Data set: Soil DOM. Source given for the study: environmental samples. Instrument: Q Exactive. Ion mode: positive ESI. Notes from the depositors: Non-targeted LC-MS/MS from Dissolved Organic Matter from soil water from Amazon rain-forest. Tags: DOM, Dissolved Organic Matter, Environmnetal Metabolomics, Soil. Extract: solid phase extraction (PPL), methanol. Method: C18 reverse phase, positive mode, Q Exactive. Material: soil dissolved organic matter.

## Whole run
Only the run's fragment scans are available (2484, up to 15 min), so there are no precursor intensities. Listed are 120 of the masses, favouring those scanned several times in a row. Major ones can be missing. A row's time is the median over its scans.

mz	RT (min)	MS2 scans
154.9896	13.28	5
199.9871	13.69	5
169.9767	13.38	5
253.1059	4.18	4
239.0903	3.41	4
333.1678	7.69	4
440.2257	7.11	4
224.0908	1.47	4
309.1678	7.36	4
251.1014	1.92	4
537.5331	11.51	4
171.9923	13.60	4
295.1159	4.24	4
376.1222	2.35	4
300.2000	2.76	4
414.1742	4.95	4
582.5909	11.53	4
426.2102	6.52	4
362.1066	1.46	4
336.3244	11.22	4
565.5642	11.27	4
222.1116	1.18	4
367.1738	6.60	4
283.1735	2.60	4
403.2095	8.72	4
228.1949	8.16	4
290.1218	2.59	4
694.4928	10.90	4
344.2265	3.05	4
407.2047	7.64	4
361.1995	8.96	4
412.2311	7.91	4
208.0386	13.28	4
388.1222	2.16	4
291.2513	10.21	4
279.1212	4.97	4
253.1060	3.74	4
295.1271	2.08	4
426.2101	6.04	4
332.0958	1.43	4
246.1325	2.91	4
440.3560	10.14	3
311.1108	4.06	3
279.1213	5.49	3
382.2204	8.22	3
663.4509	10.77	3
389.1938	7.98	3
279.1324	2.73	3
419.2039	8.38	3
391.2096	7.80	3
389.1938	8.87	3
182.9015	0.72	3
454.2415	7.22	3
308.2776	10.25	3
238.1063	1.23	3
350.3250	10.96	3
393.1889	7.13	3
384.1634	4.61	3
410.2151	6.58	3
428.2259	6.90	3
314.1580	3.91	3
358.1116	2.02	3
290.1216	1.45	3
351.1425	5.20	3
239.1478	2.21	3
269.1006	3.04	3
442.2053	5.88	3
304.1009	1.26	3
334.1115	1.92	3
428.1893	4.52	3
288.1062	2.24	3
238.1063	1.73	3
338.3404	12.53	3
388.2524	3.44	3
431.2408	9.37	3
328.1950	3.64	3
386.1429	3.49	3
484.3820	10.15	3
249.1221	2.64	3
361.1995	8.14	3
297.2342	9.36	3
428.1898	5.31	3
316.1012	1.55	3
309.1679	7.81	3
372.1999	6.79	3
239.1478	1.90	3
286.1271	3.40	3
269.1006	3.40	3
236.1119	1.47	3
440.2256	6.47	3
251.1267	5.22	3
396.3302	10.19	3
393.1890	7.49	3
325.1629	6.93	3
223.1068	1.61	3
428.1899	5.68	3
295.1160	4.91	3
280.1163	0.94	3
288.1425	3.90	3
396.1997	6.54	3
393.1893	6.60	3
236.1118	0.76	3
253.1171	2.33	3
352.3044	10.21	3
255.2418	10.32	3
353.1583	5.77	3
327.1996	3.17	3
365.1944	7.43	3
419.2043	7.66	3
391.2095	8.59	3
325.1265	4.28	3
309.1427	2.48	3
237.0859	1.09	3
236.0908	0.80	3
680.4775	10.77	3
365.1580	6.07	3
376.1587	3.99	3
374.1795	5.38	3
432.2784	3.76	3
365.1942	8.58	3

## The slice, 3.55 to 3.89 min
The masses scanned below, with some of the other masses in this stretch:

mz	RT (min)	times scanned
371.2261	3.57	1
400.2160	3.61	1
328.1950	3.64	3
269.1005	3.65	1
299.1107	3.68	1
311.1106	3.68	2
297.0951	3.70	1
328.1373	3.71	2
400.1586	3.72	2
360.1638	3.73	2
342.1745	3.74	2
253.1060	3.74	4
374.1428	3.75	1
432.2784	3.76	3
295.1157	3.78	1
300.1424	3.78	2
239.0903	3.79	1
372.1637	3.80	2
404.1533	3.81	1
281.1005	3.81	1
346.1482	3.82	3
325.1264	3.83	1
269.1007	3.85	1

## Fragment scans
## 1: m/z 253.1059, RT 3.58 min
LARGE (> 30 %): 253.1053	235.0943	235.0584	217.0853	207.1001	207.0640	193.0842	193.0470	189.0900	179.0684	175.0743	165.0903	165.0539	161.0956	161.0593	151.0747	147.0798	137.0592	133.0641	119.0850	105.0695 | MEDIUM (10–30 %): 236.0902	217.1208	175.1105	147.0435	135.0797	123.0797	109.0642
The ion is C13H17O5+. Confidence 1.00.
Assigned peaks: 105.0695 = C8H9+ loss of C5H8O5; 109.0642 = C7H9O+ loss of C6H8O4; 119.0850 = C9H11+ loss of C4H6O5; 123.0797 = C8H11O+ loss of C5H6O4; 133.0641 = C9H9O+ loss of C4H8O4; 135.0797 = C9H11O+ loss of C4H6O4; 137.0592 = C8H9O2+ loss of C5H8O3; 147.0435 = C9H7O2+ loss of C4H10O3; 147.0798 = C10H11O+ loss of C3H6O4; 151.0747 = C9H11O2+ loss of C4H6O3; 161.0593 = C10H9O2+ loss of C3H8O3; 161.0956 = C11H13O+ loss of C2H4O4; 165.0539 = C9H9O3+ loss of C4H8O2; 165.0903 = C10H13O2+ loss of C3H4O3; 175.0743 = C11H11O2+ loss of C2H6O3; 175.1105 = C12H15O+ loss of CH2O4; 189.0900 = C12H13O2+ loss of CH2O2 + H2O; 193.0842 = C11H13O3+ loss of C2H4O2; 207.0640 = C11H11O4+ loss of C2H6O; 207.1001 = C12H15O3+ loss of CH2O2; 217.0853 = C13H13O3+ loss of 2 H2O; 253.1053 = C13H17O5+ precursor

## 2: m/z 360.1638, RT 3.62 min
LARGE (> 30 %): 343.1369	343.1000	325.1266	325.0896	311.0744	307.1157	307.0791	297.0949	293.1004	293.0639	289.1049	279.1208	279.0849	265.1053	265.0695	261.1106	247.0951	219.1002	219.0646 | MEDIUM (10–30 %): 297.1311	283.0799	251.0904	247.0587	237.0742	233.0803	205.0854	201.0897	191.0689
C16H26NO8+; most likely C16H22O8 as [M+NH4]+. No structure assigned. Confidence 0.98.
Assigned peaks: 191.0689 = C11H11O3+; 201.0897 = C13H13O2+; 219.1002 = C13H15O3+; 233.0803 = C13H13O4+; 247.0587 = C13H11O5+; 247.0951 = C14H15O4+; 251.0904 = C13H15O5+; 261.1106 = C15H17O4+; 265.0695 = C13H13O6+; 265.1053 = C14H17O5+; 279.0849 = C14H15O6+; 279.1208 = C15H19O5+; 283.0799 = C13H15O7+; 293.1004 = C15H17O6+; 297.0949 = C14H17O7+; 297.1311 = C15H21O6+ loss of CH5NO2; 307.1157 = C16H19O6+ loss of 2 H2O + NH3; 325.1266 = C16H21O7+ loss of H2O + NH3; 343.1369 = C16H23O8+ loss of NH3

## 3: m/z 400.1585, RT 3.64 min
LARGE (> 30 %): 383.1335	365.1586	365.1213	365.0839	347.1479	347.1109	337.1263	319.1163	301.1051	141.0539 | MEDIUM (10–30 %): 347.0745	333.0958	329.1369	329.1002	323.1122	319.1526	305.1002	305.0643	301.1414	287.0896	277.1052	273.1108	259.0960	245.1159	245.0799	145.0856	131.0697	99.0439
C18H26NO9+; most likely C18H22O9 as [M+NH4]+. No structure assigned. Confidence 0.93.
Assigned peaks: 99.0439 = C5H7O2+; 131.0697 = C6H11O3+; 141.0539 = C7H9O3+; 145.0856 = C7H13O3+; 245.1159 = C15H17O3+ loss of C3H9NO6; 259.0960 = C15H15O4+; 273.1108 = C16H17O4+; 277.1052 = C15H17O5+ loss of C3H9NO4; 287.0896 = C16H15O5+; 301.1051 = C17H17O5+; 305.0643 = C15H13O7+; 305.1002 = C16H17O6+; 319.1163 = C17H19O6+; 323.1122 = C16H19O7+ loss of C2H7NO2; 329.1002 = C18H17O6+; 333.0958 = C17H17O7+; 337.1263 = C17H21O7+ loss of CH5NO2; 347.1109 = C18H19O7+ loss of 2 H2O + NH3; 365.1213 = C18H21O8+ loss of H2O + NH3

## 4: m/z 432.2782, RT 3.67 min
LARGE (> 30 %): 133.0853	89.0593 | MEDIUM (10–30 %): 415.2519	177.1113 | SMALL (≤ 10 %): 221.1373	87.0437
[M+NH4]+ of C18H38O10, probably Nonaethylene glycol, OCCOCCOCCOCCOCCOCCOCCOCCOCCO. Confidence 0.88.
Assigned peaks: 87.0437 = C4H7O2+; 89.0593 = C4H9O2+ (piece *CCOCCO); 133.0853 = C6H13O3+ (piece *CCOCCOCCO); 177.1113 = C8H17O4+ (piece *CCOCCOCCOCCO); 415.2519 = C18H39O10+ loss of NH3
Possible structures for C18H38O10 [M+NH4]+ (probability): 0.88 Nonaethylene glycol, OCCOCCOCCOCCOCCOCCOCCOCCOCCO; 0.12 not listed

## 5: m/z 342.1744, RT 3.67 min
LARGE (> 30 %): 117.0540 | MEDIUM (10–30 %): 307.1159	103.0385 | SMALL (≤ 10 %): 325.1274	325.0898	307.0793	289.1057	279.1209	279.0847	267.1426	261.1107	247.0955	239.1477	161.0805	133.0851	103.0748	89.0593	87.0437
Tentatively COC(=O)COCCOCCOCCOCCOCC(=O)O or a related isomer (C13H24O9, [M+NH4]+). Confidence 0.50.
Assigned peaks: 87.0437 = C4H7O2+; 89.0593 = C4H9O2+; 103.0385 = C4H7O3+; 103.0748 = C5H11O2+; 117.0540 = C5H9O3+; 133.0851 = C6H13O3+; 161.0805 = C7H13O4+ loss of C6H15NO5; 239.1477 = C10H23O6+ loss of C3H5NO3
Possible structures for C13H24O9 [M+NH4]+ (probability): 0.24 COC(=O)COCCOCCOCCOCCOCC(=O)O; 0.76 not listed

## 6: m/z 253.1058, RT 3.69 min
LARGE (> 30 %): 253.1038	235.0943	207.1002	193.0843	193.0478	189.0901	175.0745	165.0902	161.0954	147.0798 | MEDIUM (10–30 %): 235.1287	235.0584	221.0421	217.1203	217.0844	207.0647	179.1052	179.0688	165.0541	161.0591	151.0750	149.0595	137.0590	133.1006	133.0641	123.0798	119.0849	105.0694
Neutral losses: H2O to 235.0943, CH2O2 to 207.1002, C2H4O2 to 193.0843, CH2O2 + H2O to 189.0901. Fragments with one fitting formula: 151.0750 C9H11O2+, 133.1006 C10H13+, 123.0798 C8H11O+, 119.0849 C9H11+, 105.0694 C8H9+.

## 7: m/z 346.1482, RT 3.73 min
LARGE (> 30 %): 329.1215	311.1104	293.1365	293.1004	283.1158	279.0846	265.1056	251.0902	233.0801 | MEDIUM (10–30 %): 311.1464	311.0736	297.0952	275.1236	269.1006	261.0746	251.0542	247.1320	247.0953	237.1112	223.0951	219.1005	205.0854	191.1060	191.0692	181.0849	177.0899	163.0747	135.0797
C15H24NO8+; most likely C15H20O8 as [M+NH4]+. No structure assigned. Confidence 0.95.
Assigned peaks: 135.0797 = C9H11O+; 163.0747 = C10H11O2+ loss of C5H13NO6; 177.0899 = C11H13O2+ loss of C4H11NO6; 181.0849 = C10H13O3+ loss of C5H11NO5; 191.1060 = C12H15O2+ loss of C3H9NO6; 205.0854 = C12H13O3+; 219.1005 = C13H15O3+; 223.0951 = C12H15O4+ loss of C3H9NO4; 233.0801 = C13H13O4+; 237.1112 = C13H17O4+ loss of C2H7NO4; 247.0953 = C14H15O4+; 251.0542 = C12H11O6+; 251.0902 = C13H15O5+; 261.0746 = C14H13O5+; 265.1056 = C14H17O5+; 269.1006 = C13H17O6+ loss of C2H7NO2; 279.0846 = C14H15O6+; 283.1158 = C14H19O6+ loss of CH5NO2; 293.1004 = C15H17O6+ loss of 2 H2O + NH3; 297.0952 = C14H17O7+; 311.1104 = C15H19O7+ loss of H2O + NH3; 329.1215 = C15H21O8+ loss of NH3

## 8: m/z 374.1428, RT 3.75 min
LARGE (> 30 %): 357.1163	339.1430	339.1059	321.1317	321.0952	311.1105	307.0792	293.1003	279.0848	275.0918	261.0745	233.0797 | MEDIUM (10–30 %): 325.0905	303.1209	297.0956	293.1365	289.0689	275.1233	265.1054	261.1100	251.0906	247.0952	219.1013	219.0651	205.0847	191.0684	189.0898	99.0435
C16H24NO9+; most likely C16H20O9 as [M+NH4]+. No structure assigned. Confidence 0.97.
Assigned peaks: 99.0435 = C5H7O2+; 189.0898 = C12H13O2+ loss of C4H11NO7; 205.0847 = C12H13O3+ loss of C4H11NO6; 219.1013 = C13H15O3+ loss of C3H9NO6; 233.0797 = C13H13O4+; 247.0952 = C14H15O4+; 251.0906 = C13H15O5+ loss of C3H9NO4; 261.0745 = C14H13O5+; 265.1054 = C14H17O5+ loss of C2H7NO4; 279.0848 = C14H15O6+; 289.0689 = C15H13O6+; 293.1003 = C15H17O6+; 297.0956 = C14H17O7+ loss of C2H7NO2; 307.0792 = C15H15O7+; 311.1105 = C15H19O7+ loss of CH5NO2; 321.0952 = C16H17O7+ loss of 2 H2O + NH3; 325.0905 = C15H17O8+; 339.1059 = C16H19O8+ loss of H2O + NH3; 357.1163 = C16H21O9+ loss of NH3

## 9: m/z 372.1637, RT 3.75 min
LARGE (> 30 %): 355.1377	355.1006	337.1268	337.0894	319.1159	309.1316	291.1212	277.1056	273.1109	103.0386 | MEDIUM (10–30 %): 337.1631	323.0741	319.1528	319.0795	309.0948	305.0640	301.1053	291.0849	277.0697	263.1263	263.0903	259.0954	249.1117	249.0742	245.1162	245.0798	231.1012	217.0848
C17H26NO8+; most likely C17H22O8 as [M+NH4]+. No structure assigned. Confidence 0.95.
Assigned peaks: 103.0386 = C4H7O3+; 231.1012 = C14H15O3+; 245.0798 = C14H13O4+; 245.1162 = C15H17O3+; 249.1117 = C14H17O4+ loss of C3H9NO4; 259.0954 = C15H15O4+; 263.0903 = C14H15O5+; 263.1263 = C15H19O4+ loss of C2H7NO4; 273.1109 = C16H17O4+; 277.0697 = C14H13O6+; 277.1056 = C15H17O5+; 291.0849 = C15H15O6+; 291.1212 = C16H19O5+; 301.1053 = C17H17O5+; 309.0948 = C15H17O7+; 309.1316 = C16H21O6+ loss of CH5NO2; 319.1159 = C17H19O6+ loss of 2 H2O + NH3; 337.1268 = C17H21O7+ loss of H2O + NH3; 355.1377 = C17H23O8+ loss of NH3

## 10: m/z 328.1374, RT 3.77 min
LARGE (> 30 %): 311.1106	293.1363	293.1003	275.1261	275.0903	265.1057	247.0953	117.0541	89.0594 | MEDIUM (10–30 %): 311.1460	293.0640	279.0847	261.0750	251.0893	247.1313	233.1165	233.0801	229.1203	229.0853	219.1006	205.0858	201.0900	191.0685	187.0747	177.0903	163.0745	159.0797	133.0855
The ion is C15H22NO7+. Confidence 1.00.
Assigned peaks: 89.0594 = C4H9O2+; 117.0541 = C5H9O3+; 133.0855 = C6H13O3+ loss of C9H9NO4; 159.0797 = C11H11O+ loss of C4H11NO6; 163.0745 = C10H11O2+ loss of C5H11NO5; 177.0903 = C11H13O2+ loss of C4H9NO5; 187.0747 = C12H11O2+; 191.0685 = C11H11O3+ loss of C4H11NO4; 201.0900 = C13H13O2+; 205.0858 = C12H13O3+ loss of C3H9NO4; 219.1006 = C13H15O3+ loss of C2H7NO4; 229.0853 = C14H13O3+; 233.0801 = C13H13O4+; 233.1165 = C14H17O3+ loss of CH5NO4; 247.0953 = C14H15O4+; 261.0750 = C14H13O5+; 265.1057 = C14H17O5+ loss of CH5NO2; 275.0903 = C15H15O5+ loss of 2 H2O + NH3; 279.0847 = C14H15O6+; 293.1003 = C15H17O6+ loss of H2O + NH3; 311.1106 = C15H19O7+ loss of NH3

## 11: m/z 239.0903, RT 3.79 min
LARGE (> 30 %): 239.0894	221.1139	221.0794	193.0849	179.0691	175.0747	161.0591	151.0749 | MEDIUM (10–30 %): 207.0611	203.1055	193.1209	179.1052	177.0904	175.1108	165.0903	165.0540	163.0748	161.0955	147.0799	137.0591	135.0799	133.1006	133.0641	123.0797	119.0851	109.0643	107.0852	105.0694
The ion is C12H15O5+. Confidence 0.98.
Assigned peaks: 105.0694 = C8H9+ loss of C4H6O5; 107.0852 = C8H11+ loss of C4H4O5; 109.0643 = C7H9O+ loss of C5H6O4; 119.0851 = C9H11+ loss of C3H4O5; 123.0797 = C8H11O+ loss of C4H4O4; 133.0641 = C9H9O+ loss of C3H6O4; 133.1006 = C10H13+ loss of C2H2O5; 135.0799 = C9H11O+ loss of C3H4O4; 137.0591 = C8H9O2+ loss of C4H6O3; 147.0799 = C10H11O+ loss of C2H4O4; 151.0749 = C9H11O2+ loss of C3H4O3; 161.0591 = C10H9O2+ loss of C2H6O3; 161.0955 = C11H13O+ loss of CH2O4; 163.0748 = C10H11O2+ loss of C2H4O3; 165.0540 = C9H9O3+ loss of C3H6O2; 165.0903 = C10H13O2+ loss of C2H2O3; 175.0747 = C11H11O2+ loss of CH2O2 + H2O; 177.0904 = C11H13O2+ loss of CH2O3; 179.0691 = C10H11O3+ loss of C2H4O2; 193.0849 = C11H13O3+ loss of CH2O2; 221.0794 = C12H13O4+ loss of H2O; 239.0894 = C12H15O5+ precursor

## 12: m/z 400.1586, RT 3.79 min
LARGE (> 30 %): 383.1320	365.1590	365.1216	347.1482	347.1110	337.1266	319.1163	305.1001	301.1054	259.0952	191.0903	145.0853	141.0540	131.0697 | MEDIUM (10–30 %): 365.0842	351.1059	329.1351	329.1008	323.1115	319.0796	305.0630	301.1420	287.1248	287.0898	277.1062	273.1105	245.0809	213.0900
C18H26NO9+; most likely C18H22O9 as [M+NH4]+. No structure assigned. Confidence 0.94.
Assigned peaks: 131.0697 = C6H11O3+; 141.0540 = C7H9O3+; 145.0853 = C7H13O3+; 191.0903 = C8H15O5+; 213.0900 = C14H13O2+; 259.0952 = C15H15O4+; 273.1105 = C16H17O4+; 277.1062 = C15H17O5+ loss of C3H9NO4; 287.0898 = C16H15O5+; 301.1054 = C17H17O5+; 305.1001 = C16H17O6+; 319.0796 = C16H15O7+; 319.1163 = C17H19O6+; 323.1115 = C16H19O7+ loss of C2H7NO2; 329.1008 = C18H17O6+; 337.1266 = C17H21O7+ loss of CH5NO2; 347.1110 = C18H19O7+ loss of 2 H2O + NH3; 351.1059 = C17H19O8+; 365.1216 = C18H21O8+ loss of H2O + NH3; 383.1320 = C18H23O9+ loss of NH3

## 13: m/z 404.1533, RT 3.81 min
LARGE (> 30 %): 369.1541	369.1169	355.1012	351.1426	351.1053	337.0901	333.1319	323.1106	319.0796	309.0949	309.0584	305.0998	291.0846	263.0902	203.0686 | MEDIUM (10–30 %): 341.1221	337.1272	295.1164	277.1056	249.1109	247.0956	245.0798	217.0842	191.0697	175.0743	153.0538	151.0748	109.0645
C17H26NO10+; most likely C17H22O10 as [M+NH4]+. No structure assigned. Confidence 0.96.
Assigned peaks: 109.0645 = C7H9O+; 151.0748 = C9H11O2+; 153.0538 = C8H9O3+; 175.0743 = C11H11O2+; 191.0697 = C11H11O3+; 203.0686 = C12H11O3+; 217.0842 = C13H13O3+; 245.0798 = C14H13O4+; 247.0956 = C14H15O4+; 249.1109 = C14H17O4+ loss of C3H9NO6; 263.0902 = C14H15O5+; 277.1056 = C15H17O5+; 291.0846 = C15H15O6+; 295.1164 = C15H19O6+ loss of C2H7NO4; 305.0998 = C16H17O6+; 309.0584 = C14H13O8+; 309.0949 = C15H17O7+; 319.0796 = C16H15O7+; 323.1106 = C16H19O7+; 337.0901 = C16H17O8+; 341.1221 = C16H21O8+ loss of CH5NO2; 351.1053 = C17H19O8+ loss of 2 H2O + NH3; 355.1012 = C16H19O9+; 369.1169 = C17H21O9+ loss of H2O + NH3

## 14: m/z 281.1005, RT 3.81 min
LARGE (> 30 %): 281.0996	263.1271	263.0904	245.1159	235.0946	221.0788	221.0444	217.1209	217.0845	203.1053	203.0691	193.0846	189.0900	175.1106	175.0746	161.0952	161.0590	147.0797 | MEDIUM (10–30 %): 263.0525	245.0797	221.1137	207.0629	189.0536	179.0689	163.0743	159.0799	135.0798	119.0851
The ion is C14H17O6+. Confidence 0.94.
Assigned peaks: 119.0851 = C9H11+ loss of C5H6O6; 135.0798 = C9H11O+ loss of C5H6O5; 147.0797 = C10H11O+ loss of C4H6O5; 159.0799 = C11H11O+ loss of C3H6O5; 161.0590 = C10H9O2+ loss of C4H8O4; 161.0952 = C11H13O+ loss of C3H4O5; 163.0743 = C10H11O2+ loss of C4H6O4; 175.0746 = C11H11O2+ loss of C3H6O4; 175.1106 = C12H15O+ loss of C2H2O5; 179.0689 = C10H11O3+ loss of C4H6O3; 189.0536 = C11H9O3+ loss of C3H8O3; 189.0900 = C12H13O2+ loss of C2H4O4; 193.0846 = C11H13O3+ loss of C3H4O3; 203.0691 = C12H11O3+ loss of C2H6O3; 203.1053 = C13H15O2+ loss of CH2O4; 217.0845 = C13H13O3+ loss of CH2O2 + H2O; 221.0444 = C11H9O5+ loss of C3H8O; 235.0946 = C13H15O4+ loss of CH2O2; 245.0797 = C14H13O4+ loss of 2 H2O; 263.0904 = C14H15O5+ loss of H2O; 281.0996 = C14H17O6+ precursor

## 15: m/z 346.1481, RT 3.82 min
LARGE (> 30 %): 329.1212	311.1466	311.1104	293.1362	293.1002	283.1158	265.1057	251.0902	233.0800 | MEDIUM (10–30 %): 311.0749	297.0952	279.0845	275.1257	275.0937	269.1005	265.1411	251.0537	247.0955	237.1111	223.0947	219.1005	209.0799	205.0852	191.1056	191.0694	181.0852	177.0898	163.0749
C15H24NO8+; most likely C15H20O8 as [M+NH4]+. No structure assigned. Confidence 0.95.
Assigned peaks: 163.0749 = C10H11O2+ loss of C5H13NO6; 177.0898 = C11H13O2+ loss of C4H11NO6; 181.0852 = C10H13O3+ loss of C5H11NO5; 191.1056 = C12H15O2+ loss of C3H9NO6; 205.0852 = C12H13O3+; 209.0799 = C11H13O4+ loss of C4H11NO4; 219.1005 = C13H15O3+; 223.0947 = C12H15O4+ loss of C3H9NO4; 233.0800 = C13H13O4+; 237.1111 = C13H17O4+ loss of C2H7NO4; 247.0955 = C14H15O4+; 251.0537 = C12H11O6+; 251.0902 = C13H15O5+; 265.1057 = C14H17O5+; 269.1005 = C13H17O6+ loss of C2H7NO2; 279.0845 = C14H15O6+; 283.1158 = C14H19O6+ loss of CH5NO2; 293.1002 = C15H17O6+ loss of 2 H2O + NH3; 297.0952 = C14H17O7+; 311.1104 = C15H19O7+ loss of H2O + NH3; 329.1212 = C15H21O8+ loss of NH3

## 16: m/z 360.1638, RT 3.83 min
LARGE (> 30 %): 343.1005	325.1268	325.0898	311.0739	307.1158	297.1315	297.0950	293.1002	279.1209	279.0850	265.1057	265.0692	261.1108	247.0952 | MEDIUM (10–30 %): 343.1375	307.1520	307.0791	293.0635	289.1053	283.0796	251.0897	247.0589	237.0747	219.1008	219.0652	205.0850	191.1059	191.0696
C16H26NO8+; most likely C16H22O8 as [M+NH4]+. No structure assigned. Confidence 0.99.
Assigned peaks: 191.0696 = C11H11O3+; 191.1059 = C12H15O2+ loss of C4H11NO6; 219.1008 = C13H15O3+; 247.0589 = C13H11O5+; 247.0952 = C14H15O4+; 251.0897 = C13H15O5+; 261.1108 = C15H17O4+; 265.0692 = C13H13O6+; 265.1057 = C14H17O5+; 279.0850 = C14H15O6+; 279.1209 = C15H19O5+; 283.0796 = C13H15O7+; 289.1053 = C16H17O5+; 293.1002 = C15H17O6+; 297.0950 = C14H17O7+; 297.1315 = C15H21O6+ loss of CH5NO2; 307.1158 = C16H19O6+ loss of 2 H2O + NH3; 325.1268 = C16H21O7+ loss of H2O + NH3; 343.1375 = C16H23O8+ loss of NH3

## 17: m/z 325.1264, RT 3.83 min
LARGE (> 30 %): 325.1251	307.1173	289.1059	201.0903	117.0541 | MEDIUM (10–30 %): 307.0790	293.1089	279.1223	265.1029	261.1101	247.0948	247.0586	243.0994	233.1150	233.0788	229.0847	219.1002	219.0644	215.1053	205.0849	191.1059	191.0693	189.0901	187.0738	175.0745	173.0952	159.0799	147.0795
The ion is C16H21O7+. Confidence 1.00.
Assigned peaks: 117.0541 = C5H9O3+; 147.0795 = C10H11O+ loss of C6H10O6; 159.0799 = C11H11O+ loss of C5H10O6; 173.0952 = C12H13O+ loss of C4H8O6; 175.0745 = C11H11O2+ loss of C5H10O5; 187.0738 = C12H11O2+ loss of C4H10O5; 189.0901 = C12H13O2+ loss of C4H8O5; 191.0693 = C11H11O3+ loss of C5H10O4; 191.1059 = C12H15O2+ loss of C4H6O5; 201.0903 = C13H13O2+ loss of C3H8O5; 205.0849 = C12H13O3+ loss of C4H8O4; 215.1053 = C14H15O2+ loss of C2H6O5; 219.0644 = C12H11O4+ loss of C4H10O3; 219.1002 = C13H15O3+ loss of C3H6O4; 229.0847 = C14H13O3+; 247.0586 = C13H11O5+; 247.0948 = C14H15O4+ loss of C2H6O3; 261.1101 = C15H17O4+ loss of CH2O2 + H2O; 279.1223 = C15H19O5+ loss of CH2O2; 289.1059 = C16H17O5+ loss of 2 H2O; 307.1173 = C16H19O6+ loss of H2O; 325.1251 = C16H21O7+ precursor

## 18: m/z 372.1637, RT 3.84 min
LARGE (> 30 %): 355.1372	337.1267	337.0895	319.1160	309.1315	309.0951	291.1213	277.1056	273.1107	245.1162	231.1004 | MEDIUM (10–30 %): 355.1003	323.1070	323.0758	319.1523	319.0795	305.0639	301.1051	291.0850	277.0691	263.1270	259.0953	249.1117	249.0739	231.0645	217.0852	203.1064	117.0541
C17H26NO8+; most likely C17H22O8 as [M+NH4]+. No structure assigned. Confidence 0.96.
Assigned peaks: 117.0541 = C5H9O3+; 203.1064 = C13H15O2+ loss of C4H11NO6; 231.1004 = C14H15O3+; 245.1162 = C15H17O3+; 249.1117 = C14H17O4+ loss of C3H9NO4; 259.0953 = C15H15O4+; 263.1270 = C15H19O4+ loss of C2H7NO4; 273.1107 = C16H17O4+; 277.0691 = C14H13O6+; 277.1056 = C15H17O5+; 291.0850 = C15H15O6+; 291.1213 = C16H19O5+; 301.1051 = C17H17O5+; 309.0951 = C15H17O7+; 309.1315 = C16H21O6+ loss of CH5NO2; 319.1160 = C17H19O6+ loss of 2 H2O + NH3; 337.1267 = C17H21O7+ loss of H2O + NH3; 355.1372 = C17H23O8+ loss of NH3

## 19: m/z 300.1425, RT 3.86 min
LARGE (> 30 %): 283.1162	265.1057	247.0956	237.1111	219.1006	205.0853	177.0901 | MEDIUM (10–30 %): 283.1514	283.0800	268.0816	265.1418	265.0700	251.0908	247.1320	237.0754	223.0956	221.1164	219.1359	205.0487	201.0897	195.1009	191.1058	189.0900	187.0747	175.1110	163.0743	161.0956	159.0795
C14H22NO6+; most likely C14H18O6 as [M+NH4]+. No structure assigned. Confidence 0.98.
Assigned peaks: 159.0795 = C11H11O+; 161.0956 = C11H13O+ loss of C3H9NO5; 163.0743 = C10H11O2+ loss of C4H11NO4; 175.1110 = C12H15O+ loss of C2H7NO5; 177.0901 = C11H13O2+ loss of C3H9NO4; 187.0747 = C12H11O2+; 189.0900 = C12H13O2+; 191.1058 = C12H15O2+ loss of C2H7NO4; 195.1009 = C11H15O3+ loss of C3H7NO3; 201.0897 = C13H13O2+; 205.0487 = C11H9O4+; 205.0853 = C12H13O3+; 219.1006 = C13H15O3+; 221.1164 = C13H17O3+ loss of CH5NO3; 223.0956 = C12H15O4+ loss of C2H7NO2; 237.0754 = C12H13O5+; 237.1111 = C13H17O4+ loss of CH5NO2; 247.0956 = C14H15O4+ loss of 2 H2O + NH3; 251.0908 = C13H15O5+; 265.1057 = C14H17O5+ loss of H2O + NH3; 283.1162 = C14H19O6+ loss of NH3

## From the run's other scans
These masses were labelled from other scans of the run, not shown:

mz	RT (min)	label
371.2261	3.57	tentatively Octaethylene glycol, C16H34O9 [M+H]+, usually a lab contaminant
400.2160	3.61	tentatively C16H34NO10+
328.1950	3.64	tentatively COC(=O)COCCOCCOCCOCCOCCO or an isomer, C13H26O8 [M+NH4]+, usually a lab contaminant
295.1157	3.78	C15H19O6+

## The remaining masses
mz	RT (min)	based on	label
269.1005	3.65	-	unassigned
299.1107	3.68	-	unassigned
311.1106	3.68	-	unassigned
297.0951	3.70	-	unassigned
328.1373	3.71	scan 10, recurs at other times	C15H22NO7+ (perhaps background, or a peak's tail)
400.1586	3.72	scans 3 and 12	probably C18H22O9 [M+NH4]+
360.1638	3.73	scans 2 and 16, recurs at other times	probably C16H22O8 [M+NH4]+ (perhaps background, or a peak's tail)
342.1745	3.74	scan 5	tentatively COC(=O)COCCOCCOCCOCCOCC(=O)O or an isomer, C13H24O9 [M+NH4]+, usually a lab contaminant
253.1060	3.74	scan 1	C13H17O5+
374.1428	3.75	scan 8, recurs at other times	probably C16H20O9 [M+NH4]+ (perhaps background, or a peak's tail)
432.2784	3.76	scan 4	likely Nonaethylene glycol, C18H38O10 [M+NH4]+, usually a lab contaminant
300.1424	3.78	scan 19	probably C14H18O6 [M+NH4]+
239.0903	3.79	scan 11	C12H15O5+
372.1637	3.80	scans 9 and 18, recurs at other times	probably C17H22O8 [M+NH4]+ (perhaps background, or a peak's tail)
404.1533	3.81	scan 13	probably C17H22O10 [M+NH4]+
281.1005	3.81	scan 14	C14H17O6+
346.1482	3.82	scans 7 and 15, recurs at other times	probably C15H20O8 [M+NH4]+ (perhaps background, or a peak's tail)
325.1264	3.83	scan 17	C16H21O7+
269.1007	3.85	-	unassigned